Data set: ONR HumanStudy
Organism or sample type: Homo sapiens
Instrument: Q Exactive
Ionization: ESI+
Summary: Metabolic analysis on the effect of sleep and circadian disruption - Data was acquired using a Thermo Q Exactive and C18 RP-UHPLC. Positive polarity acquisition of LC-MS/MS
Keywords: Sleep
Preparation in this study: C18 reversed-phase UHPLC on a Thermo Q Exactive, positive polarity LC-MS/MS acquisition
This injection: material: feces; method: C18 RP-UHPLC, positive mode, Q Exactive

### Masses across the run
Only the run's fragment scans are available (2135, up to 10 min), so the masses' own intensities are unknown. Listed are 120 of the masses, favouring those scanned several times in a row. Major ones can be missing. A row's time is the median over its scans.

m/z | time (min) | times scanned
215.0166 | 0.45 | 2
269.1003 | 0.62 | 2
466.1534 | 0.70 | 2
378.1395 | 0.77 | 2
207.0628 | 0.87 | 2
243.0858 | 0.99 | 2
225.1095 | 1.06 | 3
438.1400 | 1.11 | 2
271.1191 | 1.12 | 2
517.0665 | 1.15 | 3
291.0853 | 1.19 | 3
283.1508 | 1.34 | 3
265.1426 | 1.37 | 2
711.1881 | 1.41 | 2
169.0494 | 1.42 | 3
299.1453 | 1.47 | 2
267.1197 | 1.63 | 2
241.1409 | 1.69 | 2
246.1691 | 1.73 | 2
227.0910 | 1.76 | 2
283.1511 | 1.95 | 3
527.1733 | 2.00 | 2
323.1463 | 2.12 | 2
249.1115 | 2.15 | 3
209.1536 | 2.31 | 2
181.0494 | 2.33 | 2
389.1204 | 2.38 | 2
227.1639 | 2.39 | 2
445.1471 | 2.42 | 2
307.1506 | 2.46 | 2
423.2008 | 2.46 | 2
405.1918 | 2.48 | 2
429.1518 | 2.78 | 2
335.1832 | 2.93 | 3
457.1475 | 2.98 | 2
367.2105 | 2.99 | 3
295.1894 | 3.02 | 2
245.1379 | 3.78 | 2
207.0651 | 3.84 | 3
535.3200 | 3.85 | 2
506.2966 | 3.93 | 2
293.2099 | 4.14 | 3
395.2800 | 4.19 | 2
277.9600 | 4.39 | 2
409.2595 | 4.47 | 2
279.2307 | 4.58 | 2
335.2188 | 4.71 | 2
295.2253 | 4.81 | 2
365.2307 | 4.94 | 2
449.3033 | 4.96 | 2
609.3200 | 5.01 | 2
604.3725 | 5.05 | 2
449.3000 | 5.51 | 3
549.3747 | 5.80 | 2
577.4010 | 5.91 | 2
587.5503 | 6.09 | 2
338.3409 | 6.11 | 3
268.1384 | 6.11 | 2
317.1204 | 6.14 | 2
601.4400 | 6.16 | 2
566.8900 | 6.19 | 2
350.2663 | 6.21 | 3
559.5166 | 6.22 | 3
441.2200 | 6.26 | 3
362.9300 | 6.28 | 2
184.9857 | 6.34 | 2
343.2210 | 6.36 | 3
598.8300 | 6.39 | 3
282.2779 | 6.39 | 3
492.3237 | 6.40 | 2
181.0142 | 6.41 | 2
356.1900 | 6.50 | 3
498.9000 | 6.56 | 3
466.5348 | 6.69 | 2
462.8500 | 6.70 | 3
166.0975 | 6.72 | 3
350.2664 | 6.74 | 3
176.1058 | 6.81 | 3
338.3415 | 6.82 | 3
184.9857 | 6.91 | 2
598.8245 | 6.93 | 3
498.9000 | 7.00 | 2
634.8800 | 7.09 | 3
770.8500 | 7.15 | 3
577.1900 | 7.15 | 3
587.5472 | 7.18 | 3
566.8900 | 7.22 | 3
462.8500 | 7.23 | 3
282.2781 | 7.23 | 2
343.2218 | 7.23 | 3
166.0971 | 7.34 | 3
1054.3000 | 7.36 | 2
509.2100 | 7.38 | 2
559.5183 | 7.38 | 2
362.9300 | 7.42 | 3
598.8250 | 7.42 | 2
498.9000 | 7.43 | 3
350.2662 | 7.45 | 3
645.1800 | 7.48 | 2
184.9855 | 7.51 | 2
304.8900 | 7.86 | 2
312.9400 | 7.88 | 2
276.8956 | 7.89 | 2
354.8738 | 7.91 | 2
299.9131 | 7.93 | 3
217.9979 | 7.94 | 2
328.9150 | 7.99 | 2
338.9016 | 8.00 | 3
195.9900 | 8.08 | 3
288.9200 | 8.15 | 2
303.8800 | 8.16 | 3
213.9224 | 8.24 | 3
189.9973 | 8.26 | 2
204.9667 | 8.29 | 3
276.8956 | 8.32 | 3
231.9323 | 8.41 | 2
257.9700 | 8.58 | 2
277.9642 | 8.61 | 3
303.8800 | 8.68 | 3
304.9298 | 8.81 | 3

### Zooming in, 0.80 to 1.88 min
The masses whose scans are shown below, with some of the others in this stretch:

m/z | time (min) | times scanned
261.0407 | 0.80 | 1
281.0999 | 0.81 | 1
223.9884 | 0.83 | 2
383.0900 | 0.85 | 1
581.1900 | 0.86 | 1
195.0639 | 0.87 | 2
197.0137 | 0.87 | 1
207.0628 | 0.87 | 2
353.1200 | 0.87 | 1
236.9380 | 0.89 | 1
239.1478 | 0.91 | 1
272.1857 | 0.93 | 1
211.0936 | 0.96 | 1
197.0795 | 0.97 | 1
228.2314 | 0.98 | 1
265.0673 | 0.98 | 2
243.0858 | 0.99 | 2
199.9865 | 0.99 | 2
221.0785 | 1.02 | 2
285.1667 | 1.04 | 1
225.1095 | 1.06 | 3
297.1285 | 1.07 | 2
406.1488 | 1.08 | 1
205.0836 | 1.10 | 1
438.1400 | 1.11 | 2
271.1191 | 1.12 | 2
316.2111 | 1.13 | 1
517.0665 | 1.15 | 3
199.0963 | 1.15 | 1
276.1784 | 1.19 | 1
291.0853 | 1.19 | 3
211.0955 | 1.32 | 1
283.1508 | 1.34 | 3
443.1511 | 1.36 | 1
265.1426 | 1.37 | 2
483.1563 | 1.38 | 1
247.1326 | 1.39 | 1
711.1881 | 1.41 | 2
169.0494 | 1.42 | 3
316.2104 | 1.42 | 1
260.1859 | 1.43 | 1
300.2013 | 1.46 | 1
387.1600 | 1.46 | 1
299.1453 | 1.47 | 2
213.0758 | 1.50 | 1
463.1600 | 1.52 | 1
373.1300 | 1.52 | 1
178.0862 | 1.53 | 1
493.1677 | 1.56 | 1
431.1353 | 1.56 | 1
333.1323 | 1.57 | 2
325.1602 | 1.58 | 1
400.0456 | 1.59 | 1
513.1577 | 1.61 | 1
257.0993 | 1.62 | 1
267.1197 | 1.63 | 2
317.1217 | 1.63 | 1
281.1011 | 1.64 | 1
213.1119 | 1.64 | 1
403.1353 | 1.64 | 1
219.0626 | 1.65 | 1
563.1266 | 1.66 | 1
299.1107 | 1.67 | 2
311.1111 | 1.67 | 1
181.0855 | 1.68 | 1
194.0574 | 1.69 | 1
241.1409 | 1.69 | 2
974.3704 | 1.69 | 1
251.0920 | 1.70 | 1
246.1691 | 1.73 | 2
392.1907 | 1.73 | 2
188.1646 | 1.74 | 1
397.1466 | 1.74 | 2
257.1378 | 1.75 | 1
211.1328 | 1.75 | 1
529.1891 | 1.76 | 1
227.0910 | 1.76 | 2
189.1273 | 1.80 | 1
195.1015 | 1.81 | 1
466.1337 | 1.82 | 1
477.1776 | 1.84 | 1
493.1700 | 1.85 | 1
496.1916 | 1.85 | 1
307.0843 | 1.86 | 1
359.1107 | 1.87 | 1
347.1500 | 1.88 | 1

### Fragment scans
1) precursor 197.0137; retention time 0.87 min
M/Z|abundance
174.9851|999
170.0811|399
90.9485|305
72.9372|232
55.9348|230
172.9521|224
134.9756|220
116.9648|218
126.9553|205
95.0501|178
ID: Reads as inorganic or metal-containing ion.

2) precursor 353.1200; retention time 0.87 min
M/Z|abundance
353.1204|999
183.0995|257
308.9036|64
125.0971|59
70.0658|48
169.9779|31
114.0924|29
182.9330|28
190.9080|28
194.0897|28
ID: Fragments with one fitting formula: 125.0971 C8H13O+, 114.0924 C6H12NO+, 70.0658 C4H8N+. Commonly read as 70.0658 (proline immonium), though other structures fit. Formula: undetermined. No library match.

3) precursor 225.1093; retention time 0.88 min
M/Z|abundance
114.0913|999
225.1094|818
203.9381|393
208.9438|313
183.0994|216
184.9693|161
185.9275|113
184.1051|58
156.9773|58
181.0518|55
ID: Tentative composition C10H18NaO4+. This scan alone may not settle the call. Much of the strong signal is not assigned to this ion.

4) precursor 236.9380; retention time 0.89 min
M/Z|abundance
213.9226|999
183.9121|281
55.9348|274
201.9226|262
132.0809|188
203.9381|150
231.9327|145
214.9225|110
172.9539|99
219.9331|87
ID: Reads as inorganic or metal-containing ion.

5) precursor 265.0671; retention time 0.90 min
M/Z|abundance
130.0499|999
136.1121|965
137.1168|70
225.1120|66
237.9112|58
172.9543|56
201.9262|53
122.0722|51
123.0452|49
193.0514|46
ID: Fragments with one fitting formula: 130.0499 C5H8NO3+. Candidate ion formulas, none certain: C9H17N2O3S2+ 0.33. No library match.

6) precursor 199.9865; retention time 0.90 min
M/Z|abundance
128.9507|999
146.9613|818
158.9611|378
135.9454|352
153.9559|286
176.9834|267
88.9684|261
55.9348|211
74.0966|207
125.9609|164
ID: Reads as inorganic or metal-containing ion.

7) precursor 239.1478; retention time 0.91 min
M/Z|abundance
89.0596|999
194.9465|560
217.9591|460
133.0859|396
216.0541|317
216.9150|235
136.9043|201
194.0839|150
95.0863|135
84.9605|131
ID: Tentatively pentaethylene glycol, OCCOCCOCCOCCOCCO (C10H22O6, [M+H]+). Much of the strong signal is not assigned to this ion.

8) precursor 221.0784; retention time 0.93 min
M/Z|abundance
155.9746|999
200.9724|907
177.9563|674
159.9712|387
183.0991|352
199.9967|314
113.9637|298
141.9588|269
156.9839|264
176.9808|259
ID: Tentative composition C10H14NaO4+. This scan alone may not settle the call. Much of the strong signal is not assigned to this ion.

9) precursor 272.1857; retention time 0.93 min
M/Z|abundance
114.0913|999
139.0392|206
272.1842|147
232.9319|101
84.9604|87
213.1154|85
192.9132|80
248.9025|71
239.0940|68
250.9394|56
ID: Tentative composition C14H26NO4+. This spectrum alone may not be enough to confirm it.
Annotated peaks: 272.1842 C14H26NO4+ (precursor) | 139.0392 C7H7O3+ | 114.0913 C6H12NO+

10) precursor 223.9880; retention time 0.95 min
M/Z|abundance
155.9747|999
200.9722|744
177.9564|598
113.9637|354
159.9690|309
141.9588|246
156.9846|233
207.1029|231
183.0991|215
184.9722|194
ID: Reads as inorganic or metal-containing ion.

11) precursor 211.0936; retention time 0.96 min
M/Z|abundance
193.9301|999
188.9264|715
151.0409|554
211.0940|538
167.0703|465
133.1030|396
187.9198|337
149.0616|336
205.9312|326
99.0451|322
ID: Tentative composition C9H16NaO4+. This spectrum alone may not be enough to confirm it. Much of the strong signal is not assigned to this ion.

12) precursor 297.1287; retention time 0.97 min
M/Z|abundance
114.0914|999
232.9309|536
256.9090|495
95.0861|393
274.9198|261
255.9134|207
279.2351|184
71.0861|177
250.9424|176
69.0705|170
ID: Fragments with one fitting formula: 95.0861 C7H11+, 71.0861 C5H11+, 69.0705 C5H9+. Formula: undetermined. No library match.

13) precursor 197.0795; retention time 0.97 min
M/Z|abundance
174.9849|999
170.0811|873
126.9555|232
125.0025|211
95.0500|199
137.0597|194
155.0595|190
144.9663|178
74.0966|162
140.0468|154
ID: Ion formula C10H13O4+; adduct and structure open. This scan alone may not settle the call. Much of the strong signal is not assigned to this ion.

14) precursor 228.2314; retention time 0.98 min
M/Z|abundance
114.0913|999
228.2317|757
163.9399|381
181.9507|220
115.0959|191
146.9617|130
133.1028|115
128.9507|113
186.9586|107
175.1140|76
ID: Tentative composition C14H30NO+.

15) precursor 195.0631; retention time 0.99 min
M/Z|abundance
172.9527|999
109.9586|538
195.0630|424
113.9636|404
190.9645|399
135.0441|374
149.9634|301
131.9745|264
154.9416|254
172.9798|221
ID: Tentative composition C10H11O4+. This scan alone may not settle the call. Much of the strong signal is not assigned to this ion.

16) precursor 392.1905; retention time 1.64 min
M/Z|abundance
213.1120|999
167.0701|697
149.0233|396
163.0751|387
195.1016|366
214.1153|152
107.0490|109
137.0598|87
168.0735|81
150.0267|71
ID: [M+NH4]+ of C17H26O9; a weak lead is Dihydrosyringin, COc1cc(CCCO)cc(OC)c1OC1OC(CO)C(O)C(O)C1O or something close to it. Likely class: Organooxygen compounds.
Annotated peaks: 213.1120 C11H17O4+ | 195.1016 C11H15O3+ | 167.0701 C9H11O3+ | 163.0751 C10H11O2+ | 149.0233 C8H5O3+ | 137.0598 C8H9O2+ | 107.0490 C7H7O+

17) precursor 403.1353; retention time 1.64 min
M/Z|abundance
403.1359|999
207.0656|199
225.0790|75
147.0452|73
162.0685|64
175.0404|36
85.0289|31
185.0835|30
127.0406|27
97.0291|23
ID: Tentative composition C19H24NaO8+. This ion alone may not settle the call.
Annotated peaks: 403.1359 C19H24NaO8+ (precursor) | 207.0656 C11H11O4+ | 175.0404 C10H7O3+ | 147.0452 C9H7O2+ | 97.0291 C5H5O2+ | 85.0289 C4H5O2+

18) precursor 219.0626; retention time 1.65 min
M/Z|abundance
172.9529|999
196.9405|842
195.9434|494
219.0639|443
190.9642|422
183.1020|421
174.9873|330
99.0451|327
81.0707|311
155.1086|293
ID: Ion formula C10H12NaO4+; adduct and structure open. This ion alone may not settle the call. Much of the strong signal is not assigned to this ion.

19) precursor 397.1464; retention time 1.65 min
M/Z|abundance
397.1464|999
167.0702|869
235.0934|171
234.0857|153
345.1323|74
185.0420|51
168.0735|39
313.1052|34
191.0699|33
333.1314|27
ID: Appears at about the same time as scan 16, and together they fit one molecule, C17H26O9, as [M+NH4]+ there and [M+Na]+ here. [M+Na]+ of C17H26O9; a weak lead is Dihydrosyringin, COc1cc(CCCO)cc(OC)c1OC1OC(CO)C(O)C(O)C1O or something close to it.
Candidates for C17H26O9 [M+Na]+, with the chance of each: Dihydrosyringin, COc1cc(CCCO)cc(OC)c1OC1OC(CO)C(O)C(O)C1O, p=0.41 | something else, p=0.59
Annotated peaks: 397.1464 C17H26NaO9+ (precursor) | 235.0934 C11H16NaO4+ | 185.0420 C6H10NaO5+ | 167.0702 C9H11O3+

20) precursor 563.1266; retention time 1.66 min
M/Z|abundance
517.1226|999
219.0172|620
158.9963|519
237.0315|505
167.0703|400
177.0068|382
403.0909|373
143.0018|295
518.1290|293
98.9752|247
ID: Neutral losses: CH2O2 to 517.1226. Candidate ion formulas, none certain: C19H33O15P2+ 0.09. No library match.

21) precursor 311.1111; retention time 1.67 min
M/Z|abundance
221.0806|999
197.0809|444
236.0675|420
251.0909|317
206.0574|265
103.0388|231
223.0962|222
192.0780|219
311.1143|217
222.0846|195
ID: Ion formula C15H19O7+; adduct and structure open. This scan alone may not settle the call.
Annotated peaks: 311.1143 C15H19O7+ (precursor) | 251.0909 C13H15O5+ loss of C2H4O2 | 223.0962 C12H15O4+ loss of C3H4O3 | 221.0806 C12H13O4+ loss of C3H6O3 | 197.0809 C10H13O4+ | 103.0388 C4H7O3+

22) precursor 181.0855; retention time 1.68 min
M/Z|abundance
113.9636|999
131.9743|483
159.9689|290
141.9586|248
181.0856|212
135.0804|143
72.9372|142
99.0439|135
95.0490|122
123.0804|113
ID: Tentative composition C10H13O3+. Much of the strong signal is not assigned to this ion.

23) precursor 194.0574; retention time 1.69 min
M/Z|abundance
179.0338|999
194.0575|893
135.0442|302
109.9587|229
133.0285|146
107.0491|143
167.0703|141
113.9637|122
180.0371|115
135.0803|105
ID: Likely calcium adduct ion: CaC5H13N3ONa+.

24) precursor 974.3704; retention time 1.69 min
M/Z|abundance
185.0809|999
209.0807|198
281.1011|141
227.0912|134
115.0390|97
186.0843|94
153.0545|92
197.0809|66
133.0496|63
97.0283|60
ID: Tentative composition C40H64NO26+.
Annotated peaks: 281.1011 C14H17O6+ | 227.0912 C11H15O5+ | 209.0807 C11H13O4+ | 197.0809 C10H13O4+ | 185.0809 C9H13O4+ | 153.0545 C8H9O3+ | 133.0496 C5H9O4+ | 115.0390 C5H7O3+ | 97.0283 C5H5O2+

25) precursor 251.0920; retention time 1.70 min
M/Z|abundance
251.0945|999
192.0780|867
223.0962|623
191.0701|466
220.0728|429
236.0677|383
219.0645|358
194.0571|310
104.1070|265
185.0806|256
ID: Ion formula C13H15O5+; adduct and structure open.
Annotated peaks: 223.0962 C12H15O4+ loss of CO | 219.0645 C12H11O4+ loss of CH4O | 191.0701 C11H11O3+ loss of C2H4O2 | 185.0806 C9H13O4+ loss of C4H2O

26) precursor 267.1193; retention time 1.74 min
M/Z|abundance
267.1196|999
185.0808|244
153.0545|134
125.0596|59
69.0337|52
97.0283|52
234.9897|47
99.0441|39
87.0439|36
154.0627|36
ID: Ion C12H20NaO5+, likely [M+Na]+ of C12H20O5; structure open.
Annotated peaks: 267.1196 C12H20NaO5+ (precursor) | 185.0808 C9H13O4+ loss of C3H7NaO | 153.0545 C8H9O3+ | 125.0596 C7H9O2+ | 99.0441 C5H7O2+ | 97.0283 C5H5O2+ | 87.0439 C4H7O2+ | 69.0337 C4H5O+

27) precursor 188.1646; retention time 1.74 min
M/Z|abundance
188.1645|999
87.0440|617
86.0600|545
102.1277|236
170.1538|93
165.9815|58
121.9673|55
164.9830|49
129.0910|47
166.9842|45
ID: Ion C10H22NO2+, likely [M+H]+ of C10H21NO2; structure open. Likely class: Carboxylic acids and derivatives.
Candidates for C10H21NO2 [M+H]+, with the chance of each: 4-(hexylamino)butanoic acid, CCCCCCNCCCC(=O)O, p=0.46 | something else, p=0.54
Annotated peaks: 188.1645 C10H22NO2+ (precursor) | 170.1538 C10H20NO+ loss of H2O | 129.0910 C7H13O2+ loss of C3H9N | 102.1277 C6H16N+ loss of C4H6O2 | 87.0440 C4H7O2+ | 86.0600 C4H8NO+

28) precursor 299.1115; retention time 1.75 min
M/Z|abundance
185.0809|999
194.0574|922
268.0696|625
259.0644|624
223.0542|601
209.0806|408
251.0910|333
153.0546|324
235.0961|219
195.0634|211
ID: Ion formula C14H19O7+; adduct and structure open.
Annotated peaks: 251.0910 C13H15O5+ loss of CH4O2 | 235.0961 C13H15O4+ loss of CH2O2 + H2O | 209.0806 C11H13O4+ loss of C3H6O3 | 185.0809 C9H13O4+ | 153.0546 C8H9O3+

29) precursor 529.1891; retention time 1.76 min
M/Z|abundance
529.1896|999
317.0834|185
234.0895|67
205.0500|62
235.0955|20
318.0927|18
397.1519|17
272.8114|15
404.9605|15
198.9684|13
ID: Ion C22H34NaO13+, likely [M+Na]+ of C22H34O13; structure open.
Annotated peaks: 529.1896 C22H34NaO13+ (precursor) | 397.1519 C19H25O9+ | 317.0834 C11H18NaO9+ | 205.0500 C11H9O4+

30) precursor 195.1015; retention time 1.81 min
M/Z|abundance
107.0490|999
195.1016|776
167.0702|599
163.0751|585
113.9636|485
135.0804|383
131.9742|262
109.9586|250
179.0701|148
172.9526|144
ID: Ion C11H15O3+, likely [M+H]+ of C11H14O3; structure open.
Annotated peaks: 195.1016 C11H15O3+ (precursor) | 179.0701 C10H11O3+ loss of CH4 | 167.0702 C9H11O3+ loss of C2H4 | 163.0751 C10H11O2+ loss of CH4O | 135.0804 C9H11O+ loss of C2H4O2 | 107.0490 C7H7O+ loss of C4H8O2

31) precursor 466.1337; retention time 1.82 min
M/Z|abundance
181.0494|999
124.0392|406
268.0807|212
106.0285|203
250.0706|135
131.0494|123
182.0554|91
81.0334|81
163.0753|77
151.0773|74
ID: Ion C21H24NO11+, likely [M+H]+ of C21H23NO11; structure open. Likely class: Tannins.
Annotated peaks: 268.0807 C12H14NO6+ | 250.0706 C12H12NO5+ | 181.0494 C9H9O4+ | 163.0753 C10H11O2+ | 131.0494 C9H7O+ | 124.0392 C6H6NO2+ | 106.0285 C6H4NO+ | 81.0334 C5H5O+

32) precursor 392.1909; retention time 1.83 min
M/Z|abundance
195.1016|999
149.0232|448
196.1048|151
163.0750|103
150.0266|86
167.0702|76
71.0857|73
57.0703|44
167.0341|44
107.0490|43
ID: Ion C17H30NO9+, likely [M+NH4]+ of C17H26O9; structure open.
Candidates for C17H26O9 [M+NH4]+, with the chance of each: CCC(O)c1cc(OC)c(OC2OC(CO)C(O)C(O)C2O)c(OC)c1, p=0.26 | something else, p=0.74
Annotated peaks: 195.1016 C11H15O3+ | 167.0702 C9H11O3+ | 167.0341 C8H7O4+ | 163.0750 C10H11O2+ | 149.0232 C8H5O3+ | 107.0490 C7H7O+ | 71.0857 C5H11+ | 57.0703 C4H9+

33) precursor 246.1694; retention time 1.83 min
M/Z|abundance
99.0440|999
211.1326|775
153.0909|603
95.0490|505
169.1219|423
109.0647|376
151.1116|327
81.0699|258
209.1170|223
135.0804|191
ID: Ion C12H24NO4+, likely [M+NH4]+ of C12H20O4; structure open.
Annotated peaks: 211.1326 C12H19O3+ loss of H2O + NH3 | 169.1219 C10H17O2+ loss of C2H7NO2 | 153.0909 C9H13O2+ | 151.1116 C10H15O+ | 135.0804 C9H11O+ | 109.0647 C7H9O+ | 99.0440 C5H7O2+ | 95.0490 C6H7O+ | 81.0699 C6H9+

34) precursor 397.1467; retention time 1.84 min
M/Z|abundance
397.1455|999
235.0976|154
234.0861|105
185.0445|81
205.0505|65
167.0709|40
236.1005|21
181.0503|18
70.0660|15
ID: This mass peaks at the same time as that of scan 16, and together they fit one molecule, C17H26O9, as [M+NH4]+ there and [M+Na]+ here. That would make the ion C17H26NaO9+.
Annotated peaks: 397.1455 C17H26NaO9+ (precursor) | 235.0976 C13H15O4+ | 205.0505 C11H9O4+ | 185.0445 C8H9O5+ | 181.0503 C9H9O4+ | 167.0709 C9H11O3+

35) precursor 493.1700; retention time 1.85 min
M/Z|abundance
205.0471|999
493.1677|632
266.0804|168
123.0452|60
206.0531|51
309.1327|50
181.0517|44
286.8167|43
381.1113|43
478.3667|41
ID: Ion C22H30NaO11+, likely [M+Na]+ of C22H30O11; structure open.
Candidates for C22H30O11 [M+Na]+, with the chance of each: COc1cc(C(O)C(CO)Oc2c(OC)cc(C(O)C(O)CO)cc2OC)cc(OC)c1O (in silico), p=0.18 | something else, p=0.82
Annotated peaks: 493.1677 C22H30NaO11+ (precursor) | 205.0471 C9H10NaO4+ | 123.0452 C7H7O2+

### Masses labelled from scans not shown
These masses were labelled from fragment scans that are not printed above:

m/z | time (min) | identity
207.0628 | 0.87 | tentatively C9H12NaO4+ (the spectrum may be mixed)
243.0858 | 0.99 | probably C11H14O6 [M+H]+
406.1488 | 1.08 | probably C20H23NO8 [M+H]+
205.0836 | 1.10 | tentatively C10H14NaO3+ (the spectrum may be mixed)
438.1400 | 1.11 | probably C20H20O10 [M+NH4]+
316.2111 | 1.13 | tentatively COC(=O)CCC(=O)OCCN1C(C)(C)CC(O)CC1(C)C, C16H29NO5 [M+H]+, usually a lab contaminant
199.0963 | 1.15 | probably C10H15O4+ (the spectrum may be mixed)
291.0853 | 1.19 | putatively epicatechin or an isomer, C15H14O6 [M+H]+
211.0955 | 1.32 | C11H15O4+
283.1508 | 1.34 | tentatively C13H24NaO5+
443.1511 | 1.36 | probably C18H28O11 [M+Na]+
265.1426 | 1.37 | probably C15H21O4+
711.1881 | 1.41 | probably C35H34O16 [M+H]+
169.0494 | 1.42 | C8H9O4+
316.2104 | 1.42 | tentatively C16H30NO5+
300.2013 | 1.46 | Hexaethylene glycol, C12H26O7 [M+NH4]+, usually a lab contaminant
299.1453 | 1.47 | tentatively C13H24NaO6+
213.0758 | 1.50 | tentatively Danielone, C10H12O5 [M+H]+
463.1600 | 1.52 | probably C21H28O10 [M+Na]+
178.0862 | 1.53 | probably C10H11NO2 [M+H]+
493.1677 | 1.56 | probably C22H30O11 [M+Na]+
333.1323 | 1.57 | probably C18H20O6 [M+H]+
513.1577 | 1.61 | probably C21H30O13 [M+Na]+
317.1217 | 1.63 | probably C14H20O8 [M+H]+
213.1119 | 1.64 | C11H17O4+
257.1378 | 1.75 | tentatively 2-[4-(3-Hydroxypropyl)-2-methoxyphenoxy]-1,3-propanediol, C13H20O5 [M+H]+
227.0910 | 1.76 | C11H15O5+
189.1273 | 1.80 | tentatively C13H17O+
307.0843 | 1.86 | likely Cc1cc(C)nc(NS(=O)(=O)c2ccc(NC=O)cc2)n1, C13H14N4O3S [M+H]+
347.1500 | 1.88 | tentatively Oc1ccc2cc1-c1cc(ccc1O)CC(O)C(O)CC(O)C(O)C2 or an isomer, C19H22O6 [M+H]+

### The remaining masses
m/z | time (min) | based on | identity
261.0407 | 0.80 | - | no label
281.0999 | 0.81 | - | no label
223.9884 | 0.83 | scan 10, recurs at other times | probably an inorganic or metal-containing ion (perhaps background, or a peak's tail)
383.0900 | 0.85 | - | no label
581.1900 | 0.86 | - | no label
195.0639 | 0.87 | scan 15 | tentatively C10H11O4+ (the spectrum may be mixed)
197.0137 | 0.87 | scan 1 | probably an inorganic or metal-containing ion
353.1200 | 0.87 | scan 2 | no label
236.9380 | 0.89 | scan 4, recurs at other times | probably an inorganic or metal-containing ion (perhaps background, or a peak's tail)
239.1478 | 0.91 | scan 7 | tentatively pentaethylene glycol, C10H22O6 [M+H]+ (the spectrum may be mixed), usually a lab contaminant
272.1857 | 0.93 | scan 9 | tentatively C14H26NO4+
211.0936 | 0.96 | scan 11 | tentatively C9H16NaO4+ (the spectrum may be mixed)
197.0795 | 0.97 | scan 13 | probably C10H13O4+ (the spectrum may be mixed)
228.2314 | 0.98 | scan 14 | tentatively C14H30NO+
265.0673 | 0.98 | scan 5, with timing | probably [M+Na]+ of the molecule that gives 243.0858 (C11H14O6)
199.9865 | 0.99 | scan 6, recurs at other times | probably an inorganic or metal-containing ion (perhaps background, or a peak's tail)
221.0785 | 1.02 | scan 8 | tentatively C10H14NaO4+ (the spectrum may be mixed)
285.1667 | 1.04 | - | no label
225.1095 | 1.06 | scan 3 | tentatively C10H18NaO4+ (the spectrum may be mixed)
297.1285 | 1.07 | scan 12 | no label
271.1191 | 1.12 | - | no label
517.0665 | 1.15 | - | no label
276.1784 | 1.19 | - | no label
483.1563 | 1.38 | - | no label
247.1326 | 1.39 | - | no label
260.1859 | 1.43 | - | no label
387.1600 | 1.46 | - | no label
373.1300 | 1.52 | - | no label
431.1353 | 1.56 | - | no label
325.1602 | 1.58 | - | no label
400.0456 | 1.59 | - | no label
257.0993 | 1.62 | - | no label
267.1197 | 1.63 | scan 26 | probably C12H20O5 [M+Na]+
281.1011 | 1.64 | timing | probably [M+H-2H2O]+ of the molecule that gives 317.1217 (C14H20O8)
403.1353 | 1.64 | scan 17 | tentatively C19H24NaO8+
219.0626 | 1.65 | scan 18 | probably C10H12NaO4+ (the spectrum may be mixed)
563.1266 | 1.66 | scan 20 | no label
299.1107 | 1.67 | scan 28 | C14H19O7+
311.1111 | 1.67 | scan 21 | probably C15H19O7+
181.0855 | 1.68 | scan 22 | tentatively C10H13O3+ (the spectrum may be mixed)
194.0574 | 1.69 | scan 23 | probably a calcium adduct ion
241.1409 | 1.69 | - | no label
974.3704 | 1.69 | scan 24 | tentatively C40H64NO26+
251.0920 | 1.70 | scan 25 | C13H15O5+
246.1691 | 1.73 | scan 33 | probably C12H20O4 [M+NH4]+
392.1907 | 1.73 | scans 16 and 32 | tentatively Dihydrosyringin or an isomer, C17H26O9 [M+NH4]+
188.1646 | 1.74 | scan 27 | probably C10H21NO2 [M+H]+
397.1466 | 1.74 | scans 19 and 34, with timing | probably [M+Na]+ of the molecule that gives 392.1907 (tentatively Dihydrosyringin or an isomer)
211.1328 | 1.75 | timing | probably [M+H-H2O]+ of the molecule that gives 246.1691 (C12H20O4)
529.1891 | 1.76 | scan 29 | probably C22H34O13 [M+Na]+
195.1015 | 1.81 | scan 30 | probably C11H14O3 [M+H]+
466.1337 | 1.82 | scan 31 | probably C21H23NO11 [M+H]+
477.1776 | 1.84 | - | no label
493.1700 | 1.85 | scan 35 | probably C22H30O11 [M+Na]+
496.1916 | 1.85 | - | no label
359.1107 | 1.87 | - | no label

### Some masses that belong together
- At 0.99 min, 2 masses probably come from one molecule, C11H14O6: 243.0858 [M+H]+ and 265.0673 [M+Na]+.
- At 1.63 min, 2 masses probably come from one molecule, C14H20O8: 317.1217 [M+H]+ and 281.1011 [M+H-2H2O]+.
- At 1.73 min, 2 masses probably come from one molecule, C12H20O4: 246.1691 [M+NH4]+ and 211.1328 [M+H-H2O]+.
- At 1.73 min, 2 masses probably come from one molecule, tentatively Dihydrosyringin or an isomer (C17H26O9): 392.1907 [M+NH4]+ and 397.1466 [M+Na]+.